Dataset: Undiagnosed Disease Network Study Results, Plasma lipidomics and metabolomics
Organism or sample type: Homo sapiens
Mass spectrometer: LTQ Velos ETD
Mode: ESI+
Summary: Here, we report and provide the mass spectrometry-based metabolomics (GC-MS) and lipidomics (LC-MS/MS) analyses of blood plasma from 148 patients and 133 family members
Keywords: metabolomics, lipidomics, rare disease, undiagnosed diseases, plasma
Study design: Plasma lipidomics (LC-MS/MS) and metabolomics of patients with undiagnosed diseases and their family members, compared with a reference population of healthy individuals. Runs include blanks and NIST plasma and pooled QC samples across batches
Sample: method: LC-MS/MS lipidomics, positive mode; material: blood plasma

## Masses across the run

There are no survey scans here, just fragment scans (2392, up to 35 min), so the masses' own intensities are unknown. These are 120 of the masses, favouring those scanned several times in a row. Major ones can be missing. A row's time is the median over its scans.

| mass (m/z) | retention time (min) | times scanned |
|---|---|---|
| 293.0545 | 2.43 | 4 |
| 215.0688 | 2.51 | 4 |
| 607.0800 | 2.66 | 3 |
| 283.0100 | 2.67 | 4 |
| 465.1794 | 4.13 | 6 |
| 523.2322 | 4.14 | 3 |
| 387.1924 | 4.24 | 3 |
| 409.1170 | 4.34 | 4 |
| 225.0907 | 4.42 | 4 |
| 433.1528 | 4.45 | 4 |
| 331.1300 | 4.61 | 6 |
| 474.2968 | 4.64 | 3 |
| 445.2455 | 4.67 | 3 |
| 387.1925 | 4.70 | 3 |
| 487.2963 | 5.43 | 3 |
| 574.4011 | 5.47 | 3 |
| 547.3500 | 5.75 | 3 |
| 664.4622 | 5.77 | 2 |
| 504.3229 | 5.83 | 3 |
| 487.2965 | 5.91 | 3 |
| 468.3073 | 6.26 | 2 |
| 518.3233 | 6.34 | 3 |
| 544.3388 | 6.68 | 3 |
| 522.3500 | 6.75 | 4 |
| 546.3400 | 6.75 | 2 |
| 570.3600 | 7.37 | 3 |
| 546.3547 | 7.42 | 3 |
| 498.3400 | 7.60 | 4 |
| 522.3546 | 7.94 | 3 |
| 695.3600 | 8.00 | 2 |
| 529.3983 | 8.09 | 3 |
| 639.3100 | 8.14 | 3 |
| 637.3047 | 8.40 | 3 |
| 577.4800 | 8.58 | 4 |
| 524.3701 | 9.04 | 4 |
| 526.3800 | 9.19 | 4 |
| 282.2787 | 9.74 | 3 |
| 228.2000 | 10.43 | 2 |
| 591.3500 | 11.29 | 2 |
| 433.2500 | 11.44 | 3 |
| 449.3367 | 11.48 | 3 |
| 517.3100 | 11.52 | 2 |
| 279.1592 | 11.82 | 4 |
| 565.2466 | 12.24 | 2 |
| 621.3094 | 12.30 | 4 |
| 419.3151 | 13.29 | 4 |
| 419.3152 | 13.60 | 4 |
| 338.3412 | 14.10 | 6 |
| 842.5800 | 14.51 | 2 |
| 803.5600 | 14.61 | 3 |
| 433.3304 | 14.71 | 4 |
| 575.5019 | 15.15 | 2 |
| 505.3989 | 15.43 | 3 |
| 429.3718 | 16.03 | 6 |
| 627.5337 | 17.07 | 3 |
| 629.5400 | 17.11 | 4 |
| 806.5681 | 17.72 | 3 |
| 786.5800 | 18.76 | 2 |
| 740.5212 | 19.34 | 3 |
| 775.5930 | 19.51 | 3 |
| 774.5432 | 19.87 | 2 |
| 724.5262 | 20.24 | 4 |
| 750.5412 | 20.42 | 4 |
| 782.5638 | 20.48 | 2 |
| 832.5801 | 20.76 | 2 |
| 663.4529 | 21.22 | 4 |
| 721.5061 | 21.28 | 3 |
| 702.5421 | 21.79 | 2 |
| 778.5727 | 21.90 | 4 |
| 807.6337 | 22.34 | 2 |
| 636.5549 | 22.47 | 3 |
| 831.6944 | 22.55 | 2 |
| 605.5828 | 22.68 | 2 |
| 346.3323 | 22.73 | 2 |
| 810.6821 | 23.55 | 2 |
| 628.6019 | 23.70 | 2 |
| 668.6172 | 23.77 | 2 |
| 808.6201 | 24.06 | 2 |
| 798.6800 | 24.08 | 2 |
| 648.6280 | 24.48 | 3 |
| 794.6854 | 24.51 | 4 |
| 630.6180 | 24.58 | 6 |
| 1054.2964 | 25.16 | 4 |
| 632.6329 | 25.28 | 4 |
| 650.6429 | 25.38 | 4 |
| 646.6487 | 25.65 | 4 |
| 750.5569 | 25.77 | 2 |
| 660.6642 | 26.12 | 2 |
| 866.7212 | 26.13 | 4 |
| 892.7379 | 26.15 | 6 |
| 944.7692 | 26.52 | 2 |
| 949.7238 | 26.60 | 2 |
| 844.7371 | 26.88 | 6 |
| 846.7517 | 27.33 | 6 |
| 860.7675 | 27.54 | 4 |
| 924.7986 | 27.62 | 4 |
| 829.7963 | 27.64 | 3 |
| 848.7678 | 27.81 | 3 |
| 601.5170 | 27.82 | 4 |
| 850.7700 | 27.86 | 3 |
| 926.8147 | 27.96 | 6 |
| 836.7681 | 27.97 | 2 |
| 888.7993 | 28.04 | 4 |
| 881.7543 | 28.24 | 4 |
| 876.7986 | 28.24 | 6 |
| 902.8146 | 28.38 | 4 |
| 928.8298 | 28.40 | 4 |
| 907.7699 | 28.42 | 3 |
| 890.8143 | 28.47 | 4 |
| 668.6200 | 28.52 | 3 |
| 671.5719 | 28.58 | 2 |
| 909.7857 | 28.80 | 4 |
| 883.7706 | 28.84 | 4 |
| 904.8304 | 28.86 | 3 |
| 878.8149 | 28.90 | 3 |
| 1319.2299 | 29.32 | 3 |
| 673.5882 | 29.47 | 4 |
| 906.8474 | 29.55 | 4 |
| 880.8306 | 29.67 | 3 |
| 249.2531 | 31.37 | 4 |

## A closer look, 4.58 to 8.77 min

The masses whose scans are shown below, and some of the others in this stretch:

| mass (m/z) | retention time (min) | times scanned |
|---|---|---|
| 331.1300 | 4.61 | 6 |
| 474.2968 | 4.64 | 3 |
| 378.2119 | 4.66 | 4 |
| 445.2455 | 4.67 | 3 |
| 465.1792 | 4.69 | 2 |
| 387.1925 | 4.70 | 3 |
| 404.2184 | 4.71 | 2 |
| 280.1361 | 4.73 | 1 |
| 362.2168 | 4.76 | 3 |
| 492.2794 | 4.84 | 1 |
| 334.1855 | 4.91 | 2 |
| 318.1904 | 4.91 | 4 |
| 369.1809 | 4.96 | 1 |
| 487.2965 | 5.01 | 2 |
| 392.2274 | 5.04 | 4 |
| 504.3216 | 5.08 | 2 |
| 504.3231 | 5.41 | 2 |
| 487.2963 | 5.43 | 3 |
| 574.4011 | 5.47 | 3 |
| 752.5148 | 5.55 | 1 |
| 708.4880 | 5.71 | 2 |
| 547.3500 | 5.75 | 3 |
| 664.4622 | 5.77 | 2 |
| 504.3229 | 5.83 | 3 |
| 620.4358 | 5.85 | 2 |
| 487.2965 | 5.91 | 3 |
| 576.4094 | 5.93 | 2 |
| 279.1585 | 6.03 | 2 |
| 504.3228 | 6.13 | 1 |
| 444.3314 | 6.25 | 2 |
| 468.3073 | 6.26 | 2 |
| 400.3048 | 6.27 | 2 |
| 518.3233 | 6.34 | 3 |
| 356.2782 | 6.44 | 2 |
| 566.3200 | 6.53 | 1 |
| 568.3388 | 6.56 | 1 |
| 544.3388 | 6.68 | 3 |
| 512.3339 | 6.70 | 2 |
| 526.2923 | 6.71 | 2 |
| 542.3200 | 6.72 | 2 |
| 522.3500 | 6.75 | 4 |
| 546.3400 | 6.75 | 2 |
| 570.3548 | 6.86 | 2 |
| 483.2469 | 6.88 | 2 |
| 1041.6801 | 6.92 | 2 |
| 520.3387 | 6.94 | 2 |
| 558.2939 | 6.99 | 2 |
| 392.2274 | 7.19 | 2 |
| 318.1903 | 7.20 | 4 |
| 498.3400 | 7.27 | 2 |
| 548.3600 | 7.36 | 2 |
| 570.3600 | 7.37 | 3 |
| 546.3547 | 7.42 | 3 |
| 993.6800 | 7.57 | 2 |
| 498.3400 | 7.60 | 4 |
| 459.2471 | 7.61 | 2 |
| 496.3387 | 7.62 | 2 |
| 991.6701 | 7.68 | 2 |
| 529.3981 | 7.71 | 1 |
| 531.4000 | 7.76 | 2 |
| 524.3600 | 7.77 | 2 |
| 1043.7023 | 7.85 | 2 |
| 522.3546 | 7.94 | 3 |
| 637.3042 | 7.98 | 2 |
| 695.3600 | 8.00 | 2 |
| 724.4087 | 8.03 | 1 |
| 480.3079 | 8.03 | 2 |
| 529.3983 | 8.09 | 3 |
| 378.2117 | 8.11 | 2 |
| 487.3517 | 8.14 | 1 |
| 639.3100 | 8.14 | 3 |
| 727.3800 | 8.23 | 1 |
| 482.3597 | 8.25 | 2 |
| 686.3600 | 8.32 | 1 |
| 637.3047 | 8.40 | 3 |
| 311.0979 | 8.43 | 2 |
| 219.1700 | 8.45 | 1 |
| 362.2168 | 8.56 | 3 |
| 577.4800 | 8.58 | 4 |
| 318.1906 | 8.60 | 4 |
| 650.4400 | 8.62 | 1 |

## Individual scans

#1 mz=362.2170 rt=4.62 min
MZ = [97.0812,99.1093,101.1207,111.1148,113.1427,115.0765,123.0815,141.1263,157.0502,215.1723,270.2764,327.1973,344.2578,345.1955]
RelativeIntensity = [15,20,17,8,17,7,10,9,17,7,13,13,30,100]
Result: Ion formula C17H32NO7+; adduct and structure open. A better scan would help confirm this.

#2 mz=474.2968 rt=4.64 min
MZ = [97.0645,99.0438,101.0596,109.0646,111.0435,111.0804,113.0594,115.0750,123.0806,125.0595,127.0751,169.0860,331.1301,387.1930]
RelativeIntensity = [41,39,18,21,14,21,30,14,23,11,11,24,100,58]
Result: Formula candidates: C24H45NO6P+ 0.54. If C24H45NO6P+: assigned product ions: 387.1930 C19H32O6P+, 331.1301 C15H24O6P+, 169.0860 C9H13O3+, 127.0751 C7H11O2+, 125.0595 C7H9O2+, 123.0806 C8H11O+, 115.0750 C6H11O2+, 113.0594 C6H9O2+, 111.0804 C7H11O+, 111.0435 C6H7O2+, 109.0646 C7H9O+, 101.0596 C5H9O2+, 99.0438 C5H7O2+, 97.0645 C6H9O+.

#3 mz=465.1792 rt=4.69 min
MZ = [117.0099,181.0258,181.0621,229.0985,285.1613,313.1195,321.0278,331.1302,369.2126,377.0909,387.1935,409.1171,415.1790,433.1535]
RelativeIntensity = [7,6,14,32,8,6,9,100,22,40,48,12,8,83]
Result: Neutral losses: CH4O to 433.1535, C4H8 to 409.1171. Formula candidates: C20H35O8P2+ 0.68. The first would be C20H34O8P2 as [M+H]+. If C20H35O8P2+: peaks explained: 433.1535 C19H31O7P2+, 409.1171 C16H27O8P2+, 377.0909 C15H23O7P2+, 321.0278 C11H15O7P2+, 313.1195 C15H22O5P+, 285.1613 C15H26O3P+, 229.0985 C11H18O3P+, 181.0621 C6H14O4P+, 181.0258 C5H10O5P+.

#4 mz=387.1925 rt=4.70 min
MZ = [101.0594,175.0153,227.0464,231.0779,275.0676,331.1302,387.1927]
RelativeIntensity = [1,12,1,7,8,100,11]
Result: Neutral losses: C4H8 to 331.1302. Formula candidates: C19H32O6P+ 0.55; C24H28NaO3+ 0.09. The first would be C19H31O6P as [M+H]+. If C19H32O6P+: assigned product ions: 331.1302 C15H24O6P+, 275.0676 C11H16O6P+, 231.0779 C10H16O4P+, 175.0153 C6H8O4P+.

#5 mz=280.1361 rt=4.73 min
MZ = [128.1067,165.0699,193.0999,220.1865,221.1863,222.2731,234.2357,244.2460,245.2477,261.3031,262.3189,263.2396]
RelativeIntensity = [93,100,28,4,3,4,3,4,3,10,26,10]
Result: [M+H]+ of C15H21NO2S; best candidate, uncertain: 2-Methyl-4'-(methylthio)-2-morpholinopropiophenone, CSc1ccc(C(=O)C(C)(C)N2CCOCC2)cc1.
Peak assignments: 128.1067 C7H14NO+; 165.0699 C13H9+
Ranked candidates for C15H21NO2S [M+H]+: 2-Methyl-4'-(methylthio)-2-morpholinopropiophenone, CSc1ccc(C(=O)C(C)(C)N2CCOCC2)cc1: 70%; something else: 30%

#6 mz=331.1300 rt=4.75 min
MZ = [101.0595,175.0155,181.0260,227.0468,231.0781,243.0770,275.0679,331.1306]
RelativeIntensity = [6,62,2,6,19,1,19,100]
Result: Best ion formula, uncertain: C15H24O6P+.
Peak assignments: 101.0595 C5H9O2+; 175.0155 C6H8O4P+; 227.0468 C10H12O4P+; 231.0781 C10H16O4P+; 275.0679 C11H16O6P+ (C4H8 lost); 331.1306 C15H24O6P+ precursor
Ranked candidates for C15H23O6P [M+H]+: CCCCOP(=O)(OCC1(CO)COC1)Oc1ccccc1 (in silico): 15%; something else: 85%

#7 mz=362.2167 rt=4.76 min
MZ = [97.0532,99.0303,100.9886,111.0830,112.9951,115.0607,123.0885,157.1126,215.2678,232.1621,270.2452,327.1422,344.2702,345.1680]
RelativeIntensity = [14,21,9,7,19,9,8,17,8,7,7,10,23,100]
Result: Ion formula C17H32NO7+; adduct and structure open. A better scan would help confirm this. Much of the strong signal is not assigned to this ion.

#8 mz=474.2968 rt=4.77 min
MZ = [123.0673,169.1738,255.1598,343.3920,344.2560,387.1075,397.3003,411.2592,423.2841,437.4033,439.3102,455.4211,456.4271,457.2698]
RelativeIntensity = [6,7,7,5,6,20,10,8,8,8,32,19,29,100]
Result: Best ion formula, uncertain: C27H36N7O+.
Peak assignments: 255.1598 C15H19N4+; 344.2560 C18H30N7+; 457.2698 C27H33N6O+ (NH3 lost)

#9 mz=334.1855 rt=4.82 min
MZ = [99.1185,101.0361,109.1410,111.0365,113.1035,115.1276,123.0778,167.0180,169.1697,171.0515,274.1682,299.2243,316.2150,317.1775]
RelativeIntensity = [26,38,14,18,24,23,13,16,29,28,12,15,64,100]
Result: Small ions: 169.1697 C10H21N2+.

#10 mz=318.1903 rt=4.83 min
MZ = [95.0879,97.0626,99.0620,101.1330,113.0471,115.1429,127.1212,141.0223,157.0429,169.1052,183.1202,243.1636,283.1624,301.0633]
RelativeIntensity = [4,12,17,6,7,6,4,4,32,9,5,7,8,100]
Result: Ion formula C15H28NO6+; adduct and structure open. A better scan would help confirm this. Much of the strong signal is not assigned to this ion.

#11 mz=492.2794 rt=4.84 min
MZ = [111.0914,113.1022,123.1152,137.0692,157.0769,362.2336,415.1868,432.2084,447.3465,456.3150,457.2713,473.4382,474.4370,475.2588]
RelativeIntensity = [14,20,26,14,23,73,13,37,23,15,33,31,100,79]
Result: Ion formula C23H42NO10+; adduct and structure open. A better scan would help confirm this.

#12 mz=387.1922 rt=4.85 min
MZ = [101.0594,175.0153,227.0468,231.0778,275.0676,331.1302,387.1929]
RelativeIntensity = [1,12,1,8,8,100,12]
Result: Neutral losses: C4H8 to 331.1302. Formula candidates: C19H32O6P+ 0.55; C24H28NaO3+ 0.09. The first would be C19H31O6P as [M+H]+. If C19H32O6P+: assigned ions: 331.1302 C15H24O6P+, 275.0676 C11H16O6P+, 231.0778 C10H16O4P+, 175.0153 C6H8O4P+.

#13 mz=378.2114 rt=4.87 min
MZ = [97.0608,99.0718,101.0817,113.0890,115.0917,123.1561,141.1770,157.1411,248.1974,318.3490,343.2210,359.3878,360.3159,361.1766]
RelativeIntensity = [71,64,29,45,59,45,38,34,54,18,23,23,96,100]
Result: Small ions: 101.0817 C3H9N4+.

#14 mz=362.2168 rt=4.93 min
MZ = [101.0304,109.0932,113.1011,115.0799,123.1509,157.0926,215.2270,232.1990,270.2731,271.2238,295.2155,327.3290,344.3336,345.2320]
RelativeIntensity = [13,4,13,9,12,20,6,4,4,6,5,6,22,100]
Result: Ion formula C17H32NO7+; adduct and structure open. A better scan would help confirm this. Much of the strong signal is not assigned to this ion.

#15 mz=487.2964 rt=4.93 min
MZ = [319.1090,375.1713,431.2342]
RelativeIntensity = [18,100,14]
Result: [M+H]+ of C29H43O4P; best candidate, uncertain: CC(C)(C)c1cc2c(c(C(C)(C)C)c1)OP(=O)(O)Oc1c(cc(C(C)(C)C)cc1C(C)(C)C)C2. Likely class: Organic phosphoric acids and derivatives.
Peak assignments: 319.1090 C17H20O4P+; 375.1713 C21H28O4P+; 431.2342 C25H36O4P+ (C4H8 lost)
Ranked candidates for C29H43O4P [M+H]+: CC(C)(C)c1cc2c(c(C(C)(C)C)c1)OP(=O)(O)Oc1c(cc(C(C)(C)C)cc1C(C)(C)C)C2: 53%; CC(C)(C)c1ccc2c(C(C)(C)C)c1Cc1c(C(C)(C)C)ccc(c1C(C)(C)C)OP(=O)(O)O2: 4%; COP1(=O)Oc2c(cc(C(C)(C)C)cc2C(C)(C)C)-c2cc(C(C)(C)C)cc(C(C)(C)C)c2O1: 4%; CC(C)(C)c1cc2c(c(C(C)(C)C)c1)Cc1c(cc(C(C)(C)C)cc1C(C)(C)C)OP(=O)(O)O2: 4%; something else: 35%

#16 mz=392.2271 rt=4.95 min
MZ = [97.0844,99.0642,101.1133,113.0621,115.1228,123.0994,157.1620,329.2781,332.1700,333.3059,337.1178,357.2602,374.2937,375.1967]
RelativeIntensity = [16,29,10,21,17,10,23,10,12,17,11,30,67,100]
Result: Best ion formula, uncertain: C18H34NO8+. A better scan would help confirm this.

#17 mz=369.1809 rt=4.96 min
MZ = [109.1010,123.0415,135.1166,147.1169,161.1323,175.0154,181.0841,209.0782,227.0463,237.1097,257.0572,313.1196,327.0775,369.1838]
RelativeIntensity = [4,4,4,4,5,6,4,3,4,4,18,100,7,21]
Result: Best ion formula, uncertain: C21H25N2O4+. A better scan would help confirm this.

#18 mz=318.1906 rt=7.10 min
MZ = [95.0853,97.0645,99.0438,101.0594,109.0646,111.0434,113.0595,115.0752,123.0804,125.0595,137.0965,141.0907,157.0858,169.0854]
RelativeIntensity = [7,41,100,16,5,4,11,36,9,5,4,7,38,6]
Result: Ion C15H28NO6+, likely [M+NH4]+ of C15H24O6; structure open.
Peak assignments: 95.0853 C7H11+; 97.0645 C6H9O+; 99.0438 C5H7O2+; 101.0594 C5H9O2+; 109.0646 C7H9O+; 111.0434 C6H7O2+; 113.0595 C6H9O2+; 115.0752 C6H11O2+; 123.0804 C8H11O+; 125.0595 C7H9O2+; 137.0965 C9H13O+; 141.0907 C8H13O2+; 157.0858 C8H13O3+; 169.0854 C9H13O3+
Ranked candidates for C15H24O6 [M+NH4]+: CC=COC1C(C2COC(C)(C)O2)OC2OC(C)(C)OC21: 11%; something else: 89%

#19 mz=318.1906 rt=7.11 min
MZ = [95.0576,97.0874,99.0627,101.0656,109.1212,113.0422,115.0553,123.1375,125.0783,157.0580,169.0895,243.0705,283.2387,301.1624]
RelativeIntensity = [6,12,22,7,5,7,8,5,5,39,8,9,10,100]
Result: Best ion formula, uncertain: C15H28NO6+. A better scan would help confirm this.

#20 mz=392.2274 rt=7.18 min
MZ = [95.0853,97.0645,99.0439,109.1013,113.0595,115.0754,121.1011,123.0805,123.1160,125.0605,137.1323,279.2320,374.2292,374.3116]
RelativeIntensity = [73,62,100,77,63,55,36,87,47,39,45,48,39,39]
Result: Best ion formula, uncertain: C18H34NO8+. A better scan would help confirm this.
Peak assignments: 95.0853 C7H11+; 97.0645 C6H9O+; 99.0439 C5H7O2+; 109.1013 C8H13+; 113.0595 C6H9O2+; 115.0754 C6H11O2+; 121.1011 C9H13+; 123.0805 C8H11O+; 123.1160 C9H15+; 125.0605 C7H9O2+; 137.1323 C10H17+

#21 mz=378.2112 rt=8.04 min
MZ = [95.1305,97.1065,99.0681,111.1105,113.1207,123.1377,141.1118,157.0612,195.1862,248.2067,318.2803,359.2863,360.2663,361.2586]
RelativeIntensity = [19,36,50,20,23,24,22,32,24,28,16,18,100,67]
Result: Best ion formula, uncertain: C17H32NO8+. A better scan would help confirm this.

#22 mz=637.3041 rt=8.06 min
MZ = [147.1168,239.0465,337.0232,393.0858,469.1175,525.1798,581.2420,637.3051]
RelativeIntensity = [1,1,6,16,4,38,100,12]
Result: Best ion formula, uncertain: C33H51O8P2+. This ion alone may not settle the call.
Peak assignments: 337.0232 C11H15O8P2+; 393.0858 C15H23O8P2+; 469.1175 C21H27O8P2+; 525.1798 C25H35O8P2+; 581.2420 C29H43O8P2+ (C4H8 lost); 637.3051 C33H51O8P2+ precursor

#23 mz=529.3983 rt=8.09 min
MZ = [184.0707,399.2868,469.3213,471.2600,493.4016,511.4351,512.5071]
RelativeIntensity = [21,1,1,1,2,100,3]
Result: Best ion formula, uncertain: C32H53N2O4+. A better scan would help confirm this. Much of the strong signal is not assigned to this ion.

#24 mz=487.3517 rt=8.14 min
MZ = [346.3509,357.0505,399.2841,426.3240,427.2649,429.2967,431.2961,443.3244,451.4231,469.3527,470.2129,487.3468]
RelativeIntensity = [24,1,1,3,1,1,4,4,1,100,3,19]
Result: Best ion formula, uncertain: C29H47N2O4+. A better scan would help confirm this. Much of the strong signal is not assigned to this ion.

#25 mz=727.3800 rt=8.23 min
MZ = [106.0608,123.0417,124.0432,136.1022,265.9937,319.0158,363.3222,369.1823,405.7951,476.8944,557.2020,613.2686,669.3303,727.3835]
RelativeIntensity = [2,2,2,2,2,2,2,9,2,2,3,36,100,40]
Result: Formula candidates: C34H60N2NaO11S+ 0.14.

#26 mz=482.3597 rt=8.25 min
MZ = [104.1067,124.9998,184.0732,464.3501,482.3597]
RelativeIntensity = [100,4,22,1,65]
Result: Likely the lipid LPC O-16:0 (C24H52NO6P, [M+H]+).
Peak assignments: 104.1067 C5H14NO+; 184.0732 C5H15NO4P+; 482.3597 C24H53NO6P+ precursor

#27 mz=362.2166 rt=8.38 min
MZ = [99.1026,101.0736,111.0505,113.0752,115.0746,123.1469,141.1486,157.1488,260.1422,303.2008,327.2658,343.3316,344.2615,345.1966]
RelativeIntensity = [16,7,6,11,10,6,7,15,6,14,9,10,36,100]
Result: Ion formula C17H32NO7+; adduct and structure open. A better scan would help confirm this.

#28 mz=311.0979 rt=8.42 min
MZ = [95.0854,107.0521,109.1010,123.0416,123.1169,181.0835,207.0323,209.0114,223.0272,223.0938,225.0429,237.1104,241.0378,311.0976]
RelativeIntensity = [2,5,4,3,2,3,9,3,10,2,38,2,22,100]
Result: Reads as siloxane background ion.

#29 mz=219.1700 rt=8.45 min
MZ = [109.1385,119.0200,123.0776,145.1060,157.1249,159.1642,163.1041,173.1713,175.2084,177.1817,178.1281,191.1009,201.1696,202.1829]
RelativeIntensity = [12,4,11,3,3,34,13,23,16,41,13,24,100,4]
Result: Best ion formula, uncertain: C10H23N2O3+. A better scan would help confirm this. Much of the strong signal is not assigned to this ion.

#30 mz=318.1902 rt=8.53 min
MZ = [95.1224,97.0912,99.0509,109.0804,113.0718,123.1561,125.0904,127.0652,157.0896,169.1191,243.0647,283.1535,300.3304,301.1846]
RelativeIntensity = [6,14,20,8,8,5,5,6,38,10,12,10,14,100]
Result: Ion formula C15H28NO6+; adduct and structure open. A better scan would help confirm this. Much of the strong signal is not assigned to this ion.

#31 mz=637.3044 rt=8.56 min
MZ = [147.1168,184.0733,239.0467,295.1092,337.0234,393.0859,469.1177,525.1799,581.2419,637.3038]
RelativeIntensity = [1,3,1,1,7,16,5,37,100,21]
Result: [M+H]+ of C33H50O8P2; best candidate, uncertain: CC(C)(C)c1ccc(OP2(=O)OCC3(CO2)COP(=O)(Oc2ccc(C(C)(C)C)cc2C(C)(C)C)OC3)c(C(C)(C)C)c1. A better scan would help confirm this.
Peak assignments: 337.0234 C11H15O8P2+; 393.0859 C15H23O8P2+; 469.1177 C21H27O8P2+; 525.1799 C25H35O8P2+; 581.2419 C29H43O8P2+ (C4H8 lost); 637.3038 C33H51O8P2+ precursor
Ranked candidates for C33H50O8P2 [M+H]+: CC(C)(C)c1ccc(OP2(=O)OCC3(CO2)COP(=O)(Oc2ccc(C(C)(C)C)cc2C(C)(C)C)OC3)c(C(C)(C)C)c1: 60%; something else: 40%

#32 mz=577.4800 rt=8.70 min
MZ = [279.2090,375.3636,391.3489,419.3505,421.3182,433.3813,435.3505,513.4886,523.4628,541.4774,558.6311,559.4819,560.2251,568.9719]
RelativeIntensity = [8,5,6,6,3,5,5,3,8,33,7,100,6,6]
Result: Ion formula C36H65O5+; adduct and structure open. A better scan would help confirm this.

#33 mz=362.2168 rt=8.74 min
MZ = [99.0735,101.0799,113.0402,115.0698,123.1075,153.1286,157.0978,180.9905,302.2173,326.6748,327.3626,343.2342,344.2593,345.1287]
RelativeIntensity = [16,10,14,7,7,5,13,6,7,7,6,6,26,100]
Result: Ion formula C17H32NO7+; adduct and structure open. A better scan would help confirm this.

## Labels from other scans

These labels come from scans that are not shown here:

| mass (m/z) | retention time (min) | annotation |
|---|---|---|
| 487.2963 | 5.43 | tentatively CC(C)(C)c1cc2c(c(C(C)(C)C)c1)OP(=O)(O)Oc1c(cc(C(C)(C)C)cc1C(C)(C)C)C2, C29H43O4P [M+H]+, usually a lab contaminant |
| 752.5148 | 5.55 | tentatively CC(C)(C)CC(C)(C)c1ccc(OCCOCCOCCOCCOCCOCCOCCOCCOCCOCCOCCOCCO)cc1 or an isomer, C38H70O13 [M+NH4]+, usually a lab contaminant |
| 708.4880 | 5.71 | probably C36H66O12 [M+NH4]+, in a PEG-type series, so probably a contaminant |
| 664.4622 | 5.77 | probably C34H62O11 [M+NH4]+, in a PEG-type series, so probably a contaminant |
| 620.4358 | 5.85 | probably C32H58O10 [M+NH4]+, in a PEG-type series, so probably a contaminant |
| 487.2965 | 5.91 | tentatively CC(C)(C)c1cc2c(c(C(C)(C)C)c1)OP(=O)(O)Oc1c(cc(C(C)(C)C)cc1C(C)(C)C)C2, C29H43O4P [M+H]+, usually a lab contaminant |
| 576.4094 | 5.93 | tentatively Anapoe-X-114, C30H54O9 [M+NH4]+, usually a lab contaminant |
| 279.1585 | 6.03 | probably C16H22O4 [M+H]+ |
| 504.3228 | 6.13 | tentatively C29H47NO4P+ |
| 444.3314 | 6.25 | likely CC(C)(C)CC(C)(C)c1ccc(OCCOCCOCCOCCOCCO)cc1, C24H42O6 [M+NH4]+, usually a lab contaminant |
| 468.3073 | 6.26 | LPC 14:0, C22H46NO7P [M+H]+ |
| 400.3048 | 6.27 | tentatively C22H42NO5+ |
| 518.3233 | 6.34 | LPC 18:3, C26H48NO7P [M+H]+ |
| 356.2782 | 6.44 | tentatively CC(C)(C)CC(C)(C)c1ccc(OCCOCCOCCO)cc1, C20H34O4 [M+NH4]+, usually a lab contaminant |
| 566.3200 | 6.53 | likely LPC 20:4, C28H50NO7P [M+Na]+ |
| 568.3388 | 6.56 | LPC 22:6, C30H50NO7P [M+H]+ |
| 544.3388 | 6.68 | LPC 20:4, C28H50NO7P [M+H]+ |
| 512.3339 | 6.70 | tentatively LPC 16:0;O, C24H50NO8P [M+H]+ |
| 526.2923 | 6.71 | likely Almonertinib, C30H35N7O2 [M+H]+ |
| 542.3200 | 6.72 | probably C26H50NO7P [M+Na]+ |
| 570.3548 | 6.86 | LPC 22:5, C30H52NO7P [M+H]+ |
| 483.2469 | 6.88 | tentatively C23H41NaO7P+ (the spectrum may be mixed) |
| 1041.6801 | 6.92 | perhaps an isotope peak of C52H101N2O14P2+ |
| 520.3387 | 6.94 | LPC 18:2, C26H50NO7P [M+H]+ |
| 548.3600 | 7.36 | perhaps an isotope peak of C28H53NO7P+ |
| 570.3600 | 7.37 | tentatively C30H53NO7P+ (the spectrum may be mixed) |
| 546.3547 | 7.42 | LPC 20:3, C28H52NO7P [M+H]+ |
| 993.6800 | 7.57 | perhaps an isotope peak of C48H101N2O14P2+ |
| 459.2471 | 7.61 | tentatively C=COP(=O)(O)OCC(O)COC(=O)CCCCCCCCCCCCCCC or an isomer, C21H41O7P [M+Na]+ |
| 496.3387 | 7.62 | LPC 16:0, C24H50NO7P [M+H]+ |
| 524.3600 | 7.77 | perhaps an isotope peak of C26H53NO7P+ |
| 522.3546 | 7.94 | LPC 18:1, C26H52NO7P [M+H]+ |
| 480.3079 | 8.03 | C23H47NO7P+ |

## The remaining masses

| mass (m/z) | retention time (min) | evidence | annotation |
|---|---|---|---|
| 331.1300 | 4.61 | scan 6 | tentatively C15H24O6P+ |
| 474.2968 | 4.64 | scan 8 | tentatively C27H36N7O+ |
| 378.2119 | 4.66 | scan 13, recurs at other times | unassigned (perhaps background, or a peak's tail) |
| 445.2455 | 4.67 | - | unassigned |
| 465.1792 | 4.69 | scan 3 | unassigned |
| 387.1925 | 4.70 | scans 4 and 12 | unassigned |
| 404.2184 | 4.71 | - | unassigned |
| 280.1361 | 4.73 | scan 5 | tentatively 2-Methyl-4'-(methylthio)-2-morpholinopropiophenone, C15H21NO2S [M+H]+, usually a lab contaminant |
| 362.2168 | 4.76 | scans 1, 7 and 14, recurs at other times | probably C17H32NO7+ (perhaps background, or a peak's tail) |
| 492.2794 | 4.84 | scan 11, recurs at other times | probably C23H42NO10+ (perhaps background, or a peak's tail) |
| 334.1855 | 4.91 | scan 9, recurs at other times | unassigned (perhaps background, or a peak's tail) |
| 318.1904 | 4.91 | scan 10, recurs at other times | probably C15H28NO6+ (the spectrum may be mixed) (perhaps background, or a peak's tail) |
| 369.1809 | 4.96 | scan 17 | tentatively C21H25N2O4+ |
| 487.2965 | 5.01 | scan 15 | tentatively CC(C)(C)c1cc2c(c(C(C)(C)C)c1)OP(=O)(O)Oc1c(cc(C(C)(C)C)cc1C(C)(C)C)C2, C29H43O4P [M+H]+, usually a lab contaminant |
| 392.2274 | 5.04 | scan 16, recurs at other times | tentatively C18H34NO8+ (perhaps background, or a peak's tail) |
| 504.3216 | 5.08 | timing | probably [M+NH4]+ of the molecule that gives 487.2965 (C29H43O4P), usually a lab contaminant |
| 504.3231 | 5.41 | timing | probably [M+NH4]+ of the molecule that gives 487.2963 (C29H43O4P), usually a lab contaminant |
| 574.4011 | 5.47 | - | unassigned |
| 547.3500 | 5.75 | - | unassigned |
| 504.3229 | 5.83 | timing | probably [M+NH4]+ of the molecule that gives 487.2965 (C29H43O4P), usually a lab contaminant |
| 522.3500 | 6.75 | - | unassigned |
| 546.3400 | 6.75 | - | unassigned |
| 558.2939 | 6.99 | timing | probably [M+K]+ of the molecule that gives 520.3387 (LPC 18:2) |
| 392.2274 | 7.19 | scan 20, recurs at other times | tentatively C18H34NO8+ (perhaps background, or a peak's tail) |
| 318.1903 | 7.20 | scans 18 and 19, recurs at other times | probably C15H24O6 [M+NH4]+ (perhaps background, or a peak's tail) |
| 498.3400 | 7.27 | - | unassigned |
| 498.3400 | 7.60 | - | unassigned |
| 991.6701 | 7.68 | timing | probably [2M+H]+ of the molecule that gives 496.3387 (LPC 16:0) |
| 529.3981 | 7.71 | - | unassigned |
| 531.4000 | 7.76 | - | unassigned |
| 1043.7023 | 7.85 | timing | probably [2M+H]+ of the molecule that gives 522.3546 (LPC 18:1) |
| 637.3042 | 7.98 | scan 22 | tentatively C33H51O8P2+ |
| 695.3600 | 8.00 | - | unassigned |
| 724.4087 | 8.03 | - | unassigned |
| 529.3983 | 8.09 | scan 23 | tentatively C32H53N2O4+ (the spectrum may be mixed) |
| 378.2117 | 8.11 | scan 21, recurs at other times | tentatively C17H32NO8+ (perhaps background, or a peak's tail) |
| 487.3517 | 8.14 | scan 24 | tentatively C29H47N2O4+ (the spectrum may be mixed) |
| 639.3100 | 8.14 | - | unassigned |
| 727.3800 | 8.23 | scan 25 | unassigned |
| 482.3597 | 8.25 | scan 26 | likely LPC O-16:0, C24H52NO6P [M+H]+ |
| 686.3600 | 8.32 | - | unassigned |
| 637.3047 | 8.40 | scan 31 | tentatively CC(C)(C)c1ccc(OP2(=O)OCC3(CO2)COP(=O)(Oc2ccc(C(C)(C)C)cc2C(C)(C)C)OC3)c(C(C)(C)C)c1, C33H50O8P2 [M+H]+, usually a lab contaminant |
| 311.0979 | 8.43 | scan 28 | probably a siloxane background ion |
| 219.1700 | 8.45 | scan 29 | tentatively C10H23N2O3+ (the spectrum may be mixed) |
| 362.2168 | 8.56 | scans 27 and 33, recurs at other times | probably C17H32NO7+ (perhaps background, or a peak's tail) |
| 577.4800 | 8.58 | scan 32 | probably C36H65O5+ |
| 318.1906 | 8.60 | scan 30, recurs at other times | probably C15H28NO6+ (the spectrum may be mixed) (perhaps background, or a peak's tail) |
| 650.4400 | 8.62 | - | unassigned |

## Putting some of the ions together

- At 5.01 min, 2 masses probably come from one molecule, tentatively CC(C)(C)c1cc2c(c(C(C)(C)C)c1)OP(=O)(O)Oc1c(cc(C(C)(C)C)cc1C(C)(C)C)C2 (C29H43O4P), usually a lab contaminant: 487.2965 [M+H]+ and 504.3216 [M+NH4]+.
- At 5.43 min, 2 masses probably come from one molecule, tentatively CC(C)(C)c1cc2c(c(C(C)(C)C)c1)OP(=O)(O)Oc1c(cc(C(C)(C)C)cc1C(C)(C)C)C2 (C29H43O4P), usually a lab contaminant: 487.2963 [M+H]+ and 504.3231 [M+NH4]+.
- At 5.91 min, 2 masses probably come from one molecule, tentatively CC(C)(C)c1cc2c(c(C(C)(C)C)c1)OP(=O)(O)Oc1c(cc(C(C)(C)C)cc1C(C)(C)C)C2 (C29H43O4P), usually a lab contaminant: 487.2965 [M+H]+ and 504.3229 [M+NH4]+.
- At 6.94 min, 2 masses probably come from one molecule, LPC 18:2 (C26H50NO7P): 520.3387 [M+H]+ and 558.2939 [M+K]+.
- At 7.62 min, 2 masses probably come from one molecule, LPC 16:0 (C24H50NO7P): 496.3387 [M+H]+ and 991.6701 [2M+H]+.
- At 7.94 min, 2 masses probably come from one molecule, LPC 18:1 (C26H52NO7P): 522.3546 [M+H]+ and 1043.7023 [2M+H]+.